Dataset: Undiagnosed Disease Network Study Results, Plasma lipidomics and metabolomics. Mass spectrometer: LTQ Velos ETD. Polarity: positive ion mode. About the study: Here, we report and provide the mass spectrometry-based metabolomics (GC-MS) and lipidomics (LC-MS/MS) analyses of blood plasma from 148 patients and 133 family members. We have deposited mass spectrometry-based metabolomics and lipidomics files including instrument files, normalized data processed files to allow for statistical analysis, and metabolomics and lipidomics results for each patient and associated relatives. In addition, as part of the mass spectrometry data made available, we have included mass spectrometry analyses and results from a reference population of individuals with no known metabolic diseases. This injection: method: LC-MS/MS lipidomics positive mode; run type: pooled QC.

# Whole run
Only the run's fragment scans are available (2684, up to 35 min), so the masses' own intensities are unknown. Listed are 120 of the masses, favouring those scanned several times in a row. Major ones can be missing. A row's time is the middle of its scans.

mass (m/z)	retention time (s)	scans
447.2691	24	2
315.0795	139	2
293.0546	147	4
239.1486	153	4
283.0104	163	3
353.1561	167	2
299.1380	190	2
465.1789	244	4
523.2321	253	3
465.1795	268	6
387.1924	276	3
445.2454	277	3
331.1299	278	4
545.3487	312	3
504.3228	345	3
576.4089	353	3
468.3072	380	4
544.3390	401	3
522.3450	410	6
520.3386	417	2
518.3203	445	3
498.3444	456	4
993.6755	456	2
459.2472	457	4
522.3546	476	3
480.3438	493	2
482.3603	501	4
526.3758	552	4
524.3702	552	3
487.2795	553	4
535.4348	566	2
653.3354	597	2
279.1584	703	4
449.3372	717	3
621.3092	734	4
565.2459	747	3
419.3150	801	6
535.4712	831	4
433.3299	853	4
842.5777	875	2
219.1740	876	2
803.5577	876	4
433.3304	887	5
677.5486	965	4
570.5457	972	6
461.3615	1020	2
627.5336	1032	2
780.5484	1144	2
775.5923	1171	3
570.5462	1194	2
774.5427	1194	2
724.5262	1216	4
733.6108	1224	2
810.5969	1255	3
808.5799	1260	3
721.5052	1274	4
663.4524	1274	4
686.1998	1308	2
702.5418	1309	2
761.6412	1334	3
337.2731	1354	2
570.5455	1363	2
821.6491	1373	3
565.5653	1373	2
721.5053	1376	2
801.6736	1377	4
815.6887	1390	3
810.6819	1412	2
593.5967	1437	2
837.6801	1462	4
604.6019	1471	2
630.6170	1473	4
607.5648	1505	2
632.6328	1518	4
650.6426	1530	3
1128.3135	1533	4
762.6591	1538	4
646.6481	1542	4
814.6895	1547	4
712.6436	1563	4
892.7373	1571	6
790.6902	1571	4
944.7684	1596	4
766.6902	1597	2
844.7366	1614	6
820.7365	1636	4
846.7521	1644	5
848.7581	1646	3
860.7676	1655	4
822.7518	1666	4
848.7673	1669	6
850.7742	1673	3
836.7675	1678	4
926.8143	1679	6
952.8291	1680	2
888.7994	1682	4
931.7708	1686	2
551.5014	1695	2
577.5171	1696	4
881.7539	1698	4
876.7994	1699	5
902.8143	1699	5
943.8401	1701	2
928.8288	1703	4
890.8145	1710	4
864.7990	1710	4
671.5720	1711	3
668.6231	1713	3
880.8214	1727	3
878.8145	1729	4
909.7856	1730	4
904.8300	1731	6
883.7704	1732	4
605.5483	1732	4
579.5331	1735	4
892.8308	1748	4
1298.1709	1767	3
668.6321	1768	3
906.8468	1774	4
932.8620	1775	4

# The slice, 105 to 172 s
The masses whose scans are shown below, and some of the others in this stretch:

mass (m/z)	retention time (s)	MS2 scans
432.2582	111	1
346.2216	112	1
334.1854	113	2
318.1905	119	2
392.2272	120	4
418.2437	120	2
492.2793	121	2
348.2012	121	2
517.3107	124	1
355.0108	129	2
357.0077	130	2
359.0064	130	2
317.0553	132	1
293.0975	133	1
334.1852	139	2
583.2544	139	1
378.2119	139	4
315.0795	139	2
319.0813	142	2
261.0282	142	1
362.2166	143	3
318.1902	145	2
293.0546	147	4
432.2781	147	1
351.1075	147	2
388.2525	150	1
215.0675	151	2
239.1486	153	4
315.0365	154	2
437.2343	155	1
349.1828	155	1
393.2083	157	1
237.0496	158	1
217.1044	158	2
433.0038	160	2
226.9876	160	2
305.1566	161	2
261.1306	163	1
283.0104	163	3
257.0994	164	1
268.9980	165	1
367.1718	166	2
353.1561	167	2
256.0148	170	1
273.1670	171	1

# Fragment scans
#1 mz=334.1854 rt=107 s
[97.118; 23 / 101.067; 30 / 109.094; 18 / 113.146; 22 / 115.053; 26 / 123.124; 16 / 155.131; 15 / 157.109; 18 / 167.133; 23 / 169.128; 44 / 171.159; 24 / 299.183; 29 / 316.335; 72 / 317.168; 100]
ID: No confident match or formula.

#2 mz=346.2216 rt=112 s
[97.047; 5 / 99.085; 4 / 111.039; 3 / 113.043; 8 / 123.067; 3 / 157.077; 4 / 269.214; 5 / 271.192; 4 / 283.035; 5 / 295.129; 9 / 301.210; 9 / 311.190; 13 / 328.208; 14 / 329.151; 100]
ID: Ion formula C17H32NO6+; adduct and structure open. This scan alone may not settle the call. Much of the strong signal is not assigned to this ion.

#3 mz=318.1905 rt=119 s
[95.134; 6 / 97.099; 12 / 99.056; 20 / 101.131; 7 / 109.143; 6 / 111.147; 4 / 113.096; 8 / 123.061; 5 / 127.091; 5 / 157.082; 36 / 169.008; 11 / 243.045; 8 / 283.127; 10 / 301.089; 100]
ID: Ion formula C15H28NO6+; adduct and structure open. This scan alone may not settle the call. Much of the strong signal is not assigned to this ion.

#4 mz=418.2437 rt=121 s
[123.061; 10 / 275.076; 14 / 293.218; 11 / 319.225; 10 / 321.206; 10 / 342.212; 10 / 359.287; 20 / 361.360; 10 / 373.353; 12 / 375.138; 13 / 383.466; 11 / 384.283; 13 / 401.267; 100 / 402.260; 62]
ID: Tentative composition C20H36NO8+. This scan alone may not settle the call. Much of the strong signal is not assigned to this ion.

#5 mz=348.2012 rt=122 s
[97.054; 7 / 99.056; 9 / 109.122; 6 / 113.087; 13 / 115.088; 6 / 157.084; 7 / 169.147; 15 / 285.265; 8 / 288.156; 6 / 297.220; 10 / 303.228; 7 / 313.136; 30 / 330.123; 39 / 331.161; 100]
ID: Tentative composition C16H30NO7+. This scan alone may not settle the call.

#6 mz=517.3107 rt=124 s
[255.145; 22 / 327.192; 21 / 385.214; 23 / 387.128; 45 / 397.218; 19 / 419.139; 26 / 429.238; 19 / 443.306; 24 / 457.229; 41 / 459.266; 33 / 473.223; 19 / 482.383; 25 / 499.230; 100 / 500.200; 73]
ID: Tentative composition C25H45N2O9+. This ion alone may not settle the call. Much of the strong signal is not assigned to this ion.

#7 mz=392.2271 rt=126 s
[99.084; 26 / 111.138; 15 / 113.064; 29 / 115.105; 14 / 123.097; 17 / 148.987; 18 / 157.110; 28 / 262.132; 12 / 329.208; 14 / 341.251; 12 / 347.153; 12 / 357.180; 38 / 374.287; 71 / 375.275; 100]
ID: Tentative composition C18H34NO8+. This scan alone may not settle the call. Much of the strong signal is not assigned to this ion.

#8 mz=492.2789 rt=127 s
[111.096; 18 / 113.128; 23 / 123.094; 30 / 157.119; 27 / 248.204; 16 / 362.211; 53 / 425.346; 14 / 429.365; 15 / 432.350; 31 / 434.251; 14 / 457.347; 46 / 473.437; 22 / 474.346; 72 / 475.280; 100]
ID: Ion formula C23H42NO10+; adduct and structure open. This scan alone may not settle the call. Much of the strong signal is not assigned to this ion.

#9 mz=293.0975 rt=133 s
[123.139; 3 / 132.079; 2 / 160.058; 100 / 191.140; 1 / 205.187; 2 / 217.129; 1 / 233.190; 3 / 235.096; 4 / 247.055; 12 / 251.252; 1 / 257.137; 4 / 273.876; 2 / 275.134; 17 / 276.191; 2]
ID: Tentative composition C10H17N2O8+.

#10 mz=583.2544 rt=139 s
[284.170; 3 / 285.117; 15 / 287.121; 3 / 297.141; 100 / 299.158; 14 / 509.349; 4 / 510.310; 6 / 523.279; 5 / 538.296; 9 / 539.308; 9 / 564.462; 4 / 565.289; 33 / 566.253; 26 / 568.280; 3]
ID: Tentative composition C33H35N4O6+. This scan alone may not settle the call.

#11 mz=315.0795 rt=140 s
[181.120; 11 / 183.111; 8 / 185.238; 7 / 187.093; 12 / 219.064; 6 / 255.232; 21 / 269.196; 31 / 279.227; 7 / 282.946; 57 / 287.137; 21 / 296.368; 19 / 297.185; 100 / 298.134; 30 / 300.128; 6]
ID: Tentative composition C10H16N2NaO8+. This ion alone may not settle the call. Much of the strong signal is not assigned to this ion.

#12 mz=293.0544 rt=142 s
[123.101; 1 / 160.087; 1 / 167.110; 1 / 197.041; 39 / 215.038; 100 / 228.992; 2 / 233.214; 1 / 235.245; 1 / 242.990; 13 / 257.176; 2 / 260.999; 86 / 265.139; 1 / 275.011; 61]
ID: Reads as inorganic or metal-containing ion. This scan alone may not settle the call.

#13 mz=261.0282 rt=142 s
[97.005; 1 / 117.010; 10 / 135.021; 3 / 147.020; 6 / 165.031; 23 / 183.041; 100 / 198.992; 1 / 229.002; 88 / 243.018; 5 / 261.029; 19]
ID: Likely calcium adduct ion: CaC8H13O7+.

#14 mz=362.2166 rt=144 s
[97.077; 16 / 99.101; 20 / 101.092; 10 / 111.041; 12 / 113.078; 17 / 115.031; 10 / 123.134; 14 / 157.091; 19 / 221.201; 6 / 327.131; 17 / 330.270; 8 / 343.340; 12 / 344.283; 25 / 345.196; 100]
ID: Ion formula C17H32NO7+; adduct and structure open. This scan alone may not settle the call. Much of the strong signal is not assigned to this ion.

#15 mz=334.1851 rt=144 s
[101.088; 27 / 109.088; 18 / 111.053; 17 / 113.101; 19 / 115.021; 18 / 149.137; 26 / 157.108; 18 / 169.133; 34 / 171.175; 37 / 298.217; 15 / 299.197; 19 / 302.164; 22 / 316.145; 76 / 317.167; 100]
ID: Ion formula C15H28NO7+; adduct and structure open. This scan alone may not settle the call. Much of the strong signal is not assigned to this ion.

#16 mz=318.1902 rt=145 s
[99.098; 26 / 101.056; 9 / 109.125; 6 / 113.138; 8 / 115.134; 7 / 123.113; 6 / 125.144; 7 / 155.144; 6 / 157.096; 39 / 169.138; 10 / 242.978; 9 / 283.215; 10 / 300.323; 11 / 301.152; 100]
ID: Ion formula C15H28NO6+; adduct and structure open. This scan alone may not settle the call.

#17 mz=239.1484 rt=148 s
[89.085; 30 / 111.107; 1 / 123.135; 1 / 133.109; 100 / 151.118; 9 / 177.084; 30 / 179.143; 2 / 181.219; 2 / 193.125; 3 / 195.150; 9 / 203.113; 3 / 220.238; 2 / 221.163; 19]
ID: Ion formula C10H23O6+; adduct and structure open. This scan alone may not settle the call. Much of the strong signal is not assigned to this ion.

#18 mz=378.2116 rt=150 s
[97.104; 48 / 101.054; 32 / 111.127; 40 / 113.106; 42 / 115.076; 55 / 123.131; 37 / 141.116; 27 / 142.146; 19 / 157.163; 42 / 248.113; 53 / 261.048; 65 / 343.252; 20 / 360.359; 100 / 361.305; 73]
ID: Fragments with one fitting formula: 113.106 C6H13N2+.

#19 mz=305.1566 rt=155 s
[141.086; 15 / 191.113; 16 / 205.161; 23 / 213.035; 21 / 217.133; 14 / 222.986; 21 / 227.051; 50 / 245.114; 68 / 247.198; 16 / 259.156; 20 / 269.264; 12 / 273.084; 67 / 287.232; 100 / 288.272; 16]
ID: Tentative composition C12H26NaO7+. This ion alone may not settle the call. Much of the strong signal is not assigned to this ion.

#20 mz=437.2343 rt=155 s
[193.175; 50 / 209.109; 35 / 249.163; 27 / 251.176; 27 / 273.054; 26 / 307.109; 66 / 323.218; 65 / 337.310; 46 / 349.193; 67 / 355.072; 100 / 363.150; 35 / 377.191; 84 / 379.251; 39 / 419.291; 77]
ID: Ion formula C18H38NaO10+; adduct and structure open. This ion alone may not settle the call.

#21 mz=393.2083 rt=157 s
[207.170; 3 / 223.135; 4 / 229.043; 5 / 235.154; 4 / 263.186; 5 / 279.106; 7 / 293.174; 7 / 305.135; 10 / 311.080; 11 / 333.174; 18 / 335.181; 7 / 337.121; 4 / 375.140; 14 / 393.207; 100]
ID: Tentative composition C16H34NaO9+. This ion alone may not settle the call.

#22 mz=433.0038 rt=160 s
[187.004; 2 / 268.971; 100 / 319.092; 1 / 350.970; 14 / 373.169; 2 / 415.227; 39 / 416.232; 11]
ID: Likely salt cluster ion: C10H15O10Na6+. This scan alone may not settle the call.

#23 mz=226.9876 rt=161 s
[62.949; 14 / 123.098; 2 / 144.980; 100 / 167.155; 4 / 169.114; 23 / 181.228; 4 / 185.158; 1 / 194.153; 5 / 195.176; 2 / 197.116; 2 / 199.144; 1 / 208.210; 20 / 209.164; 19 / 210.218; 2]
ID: Likely salt cluster ion: C4H7O5Na4+. This scan alone may not settle the call.

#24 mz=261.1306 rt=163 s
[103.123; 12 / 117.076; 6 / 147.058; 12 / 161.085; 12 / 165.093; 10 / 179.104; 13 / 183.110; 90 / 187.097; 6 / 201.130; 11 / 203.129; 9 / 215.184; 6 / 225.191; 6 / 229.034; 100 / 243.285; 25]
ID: Tentative composition C10H22NaO6+. This ion alone may not settle the call. Much of the strong signal is not assigned to this ion.

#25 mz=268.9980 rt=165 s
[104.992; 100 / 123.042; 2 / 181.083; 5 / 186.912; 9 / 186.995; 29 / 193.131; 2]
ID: Tentative composition C10H7Cl2N4O+. This scan alone may not settle the call. Much of the strong signal is not assigned to this ion.

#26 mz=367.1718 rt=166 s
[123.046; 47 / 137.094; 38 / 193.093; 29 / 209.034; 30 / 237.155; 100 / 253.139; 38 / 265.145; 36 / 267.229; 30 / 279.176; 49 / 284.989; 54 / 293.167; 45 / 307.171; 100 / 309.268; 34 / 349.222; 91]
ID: Tentative composition C17H28NaO7+. This scan alone may not settle the call. Much of the strong signal is not assigned to this ion.

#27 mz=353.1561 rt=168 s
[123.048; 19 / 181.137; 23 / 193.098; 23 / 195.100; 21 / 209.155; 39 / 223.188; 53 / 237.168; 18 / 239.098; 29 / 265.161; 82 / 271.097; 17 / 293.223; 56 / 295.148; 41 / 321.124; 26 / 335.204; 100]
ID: Tentative composition C16H26NaO7+. Much of the strong signal is not assigned to this ion.

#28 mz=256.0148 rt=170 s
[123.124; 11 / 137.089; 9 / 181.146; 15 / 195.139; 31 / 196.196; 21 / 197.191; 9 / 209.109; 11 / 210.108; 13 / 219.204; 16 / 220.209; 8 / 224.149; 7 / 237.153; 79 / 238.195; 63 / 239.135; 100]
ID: Tentative composition C9H8Cl2N5+. Much of the strong signal is not assigned to this ion.

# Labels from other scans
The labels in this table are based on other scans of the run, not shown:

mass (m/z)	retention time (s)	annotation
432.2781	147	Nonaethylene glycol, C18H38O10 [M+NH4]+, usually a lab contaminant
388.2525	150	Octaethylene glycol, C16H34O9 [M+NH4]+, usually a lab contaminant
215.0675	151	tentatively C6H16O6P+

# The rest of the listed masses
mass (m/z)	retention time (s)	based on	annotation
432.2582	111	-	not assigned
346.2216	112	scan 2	probably C17H32NO6+ (the spectrum may be mixed)
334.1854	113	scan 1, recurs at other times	not assigned (perhaps background, or a peak's tail)
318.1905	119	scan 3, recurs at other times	probably C15H28NO6+ (the spectrum may be mixed) (perhaps background, or a peak's tail)
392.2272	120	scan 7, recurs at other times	tentatively C18H34NO8+ (the spectrum may be mixed) (perhaps background, or a peak's tail)
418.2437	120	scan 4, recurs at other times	tentatively C20H36NO8+ (the spectrum may be mixed) (perhaps background, or a peak's tail)
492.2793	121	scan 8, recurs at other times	probably C23H42NO10+ (the spectrum may be mixed) (perhaps background, or a peak's tail)
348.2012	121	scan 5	tentatively C16H30NO7+
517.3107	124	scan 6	tentatively C25H45N2O9+ (the spectrum may be mixed)
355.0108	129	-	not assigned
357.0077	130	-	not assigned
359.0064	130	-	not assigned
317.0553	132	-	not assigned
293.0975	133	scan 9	tentatively C10H17N2O8+
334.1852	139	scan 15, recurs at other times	probably C15H28NO7+ (the spectrum may be mixed) (perhaps background, or a peak's tail)
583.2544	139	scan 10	tentatively C33H35N4O6+
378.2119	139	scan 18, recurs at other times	not assigned (perhaps background, or a peak's tail)
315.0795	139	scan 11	tentatively C10H16N2NaO8+ (the spectrum may be mixed)
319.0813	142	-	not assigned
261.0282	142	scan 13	probably a calcium adduct ion
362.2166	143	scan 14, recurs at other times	probably C17H32NO7+ (the spectrum may be mixed) (perhaps background, or a peak's tail)
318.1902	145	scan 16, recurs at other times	probably C15H28NO6+ (perhaps background, or a peak's tail)
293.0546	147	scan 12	probably an inorganic or metal-containing ion
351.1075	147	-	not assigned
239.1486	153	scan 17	probably C10H23O6+ (the spectrum may be mixed)
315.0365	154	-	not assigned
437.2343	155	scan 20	probably C18H38NaO10+, in a PEG-type series, so probably a contaminant
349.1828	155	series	probably an ethoxylated polymer, one of a series 44.026 Da apart in neutral mass
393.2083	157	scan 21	tentatively C16H34NaO9+, in a PEG-type series, so probably a contaminant
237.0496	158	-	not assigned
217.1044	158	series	probably an ethoxylated polymer, one of a series 44.026 Da apart in neutral mass
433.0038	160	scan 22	probably a salt cluster ion
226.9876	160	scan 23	probably a salt cluster ion
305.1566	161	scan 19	tentatively C12H26NaO7+ (the spectrum may be mixed), in a PEG-type series, so probably a contaminant
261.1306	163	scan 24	tentatively C10H22NaO6+ (the spectrum may be mixed), in a PEG-type series, so probably a contaminant
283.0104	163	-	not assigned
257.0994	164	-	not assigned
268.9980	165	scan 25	tentatively C10H7Cl2N4O+ (the spectrum may be mixed)
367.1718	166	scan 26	tentatively C17H28NaO7+ (the spectrum may be mixed)
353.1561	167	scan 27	tentatively C16H26NaO7+ (the spectrum may be mixed)
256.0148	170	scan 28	tentatively C9H8Cl2N5+ (the spectrum may be mixed)
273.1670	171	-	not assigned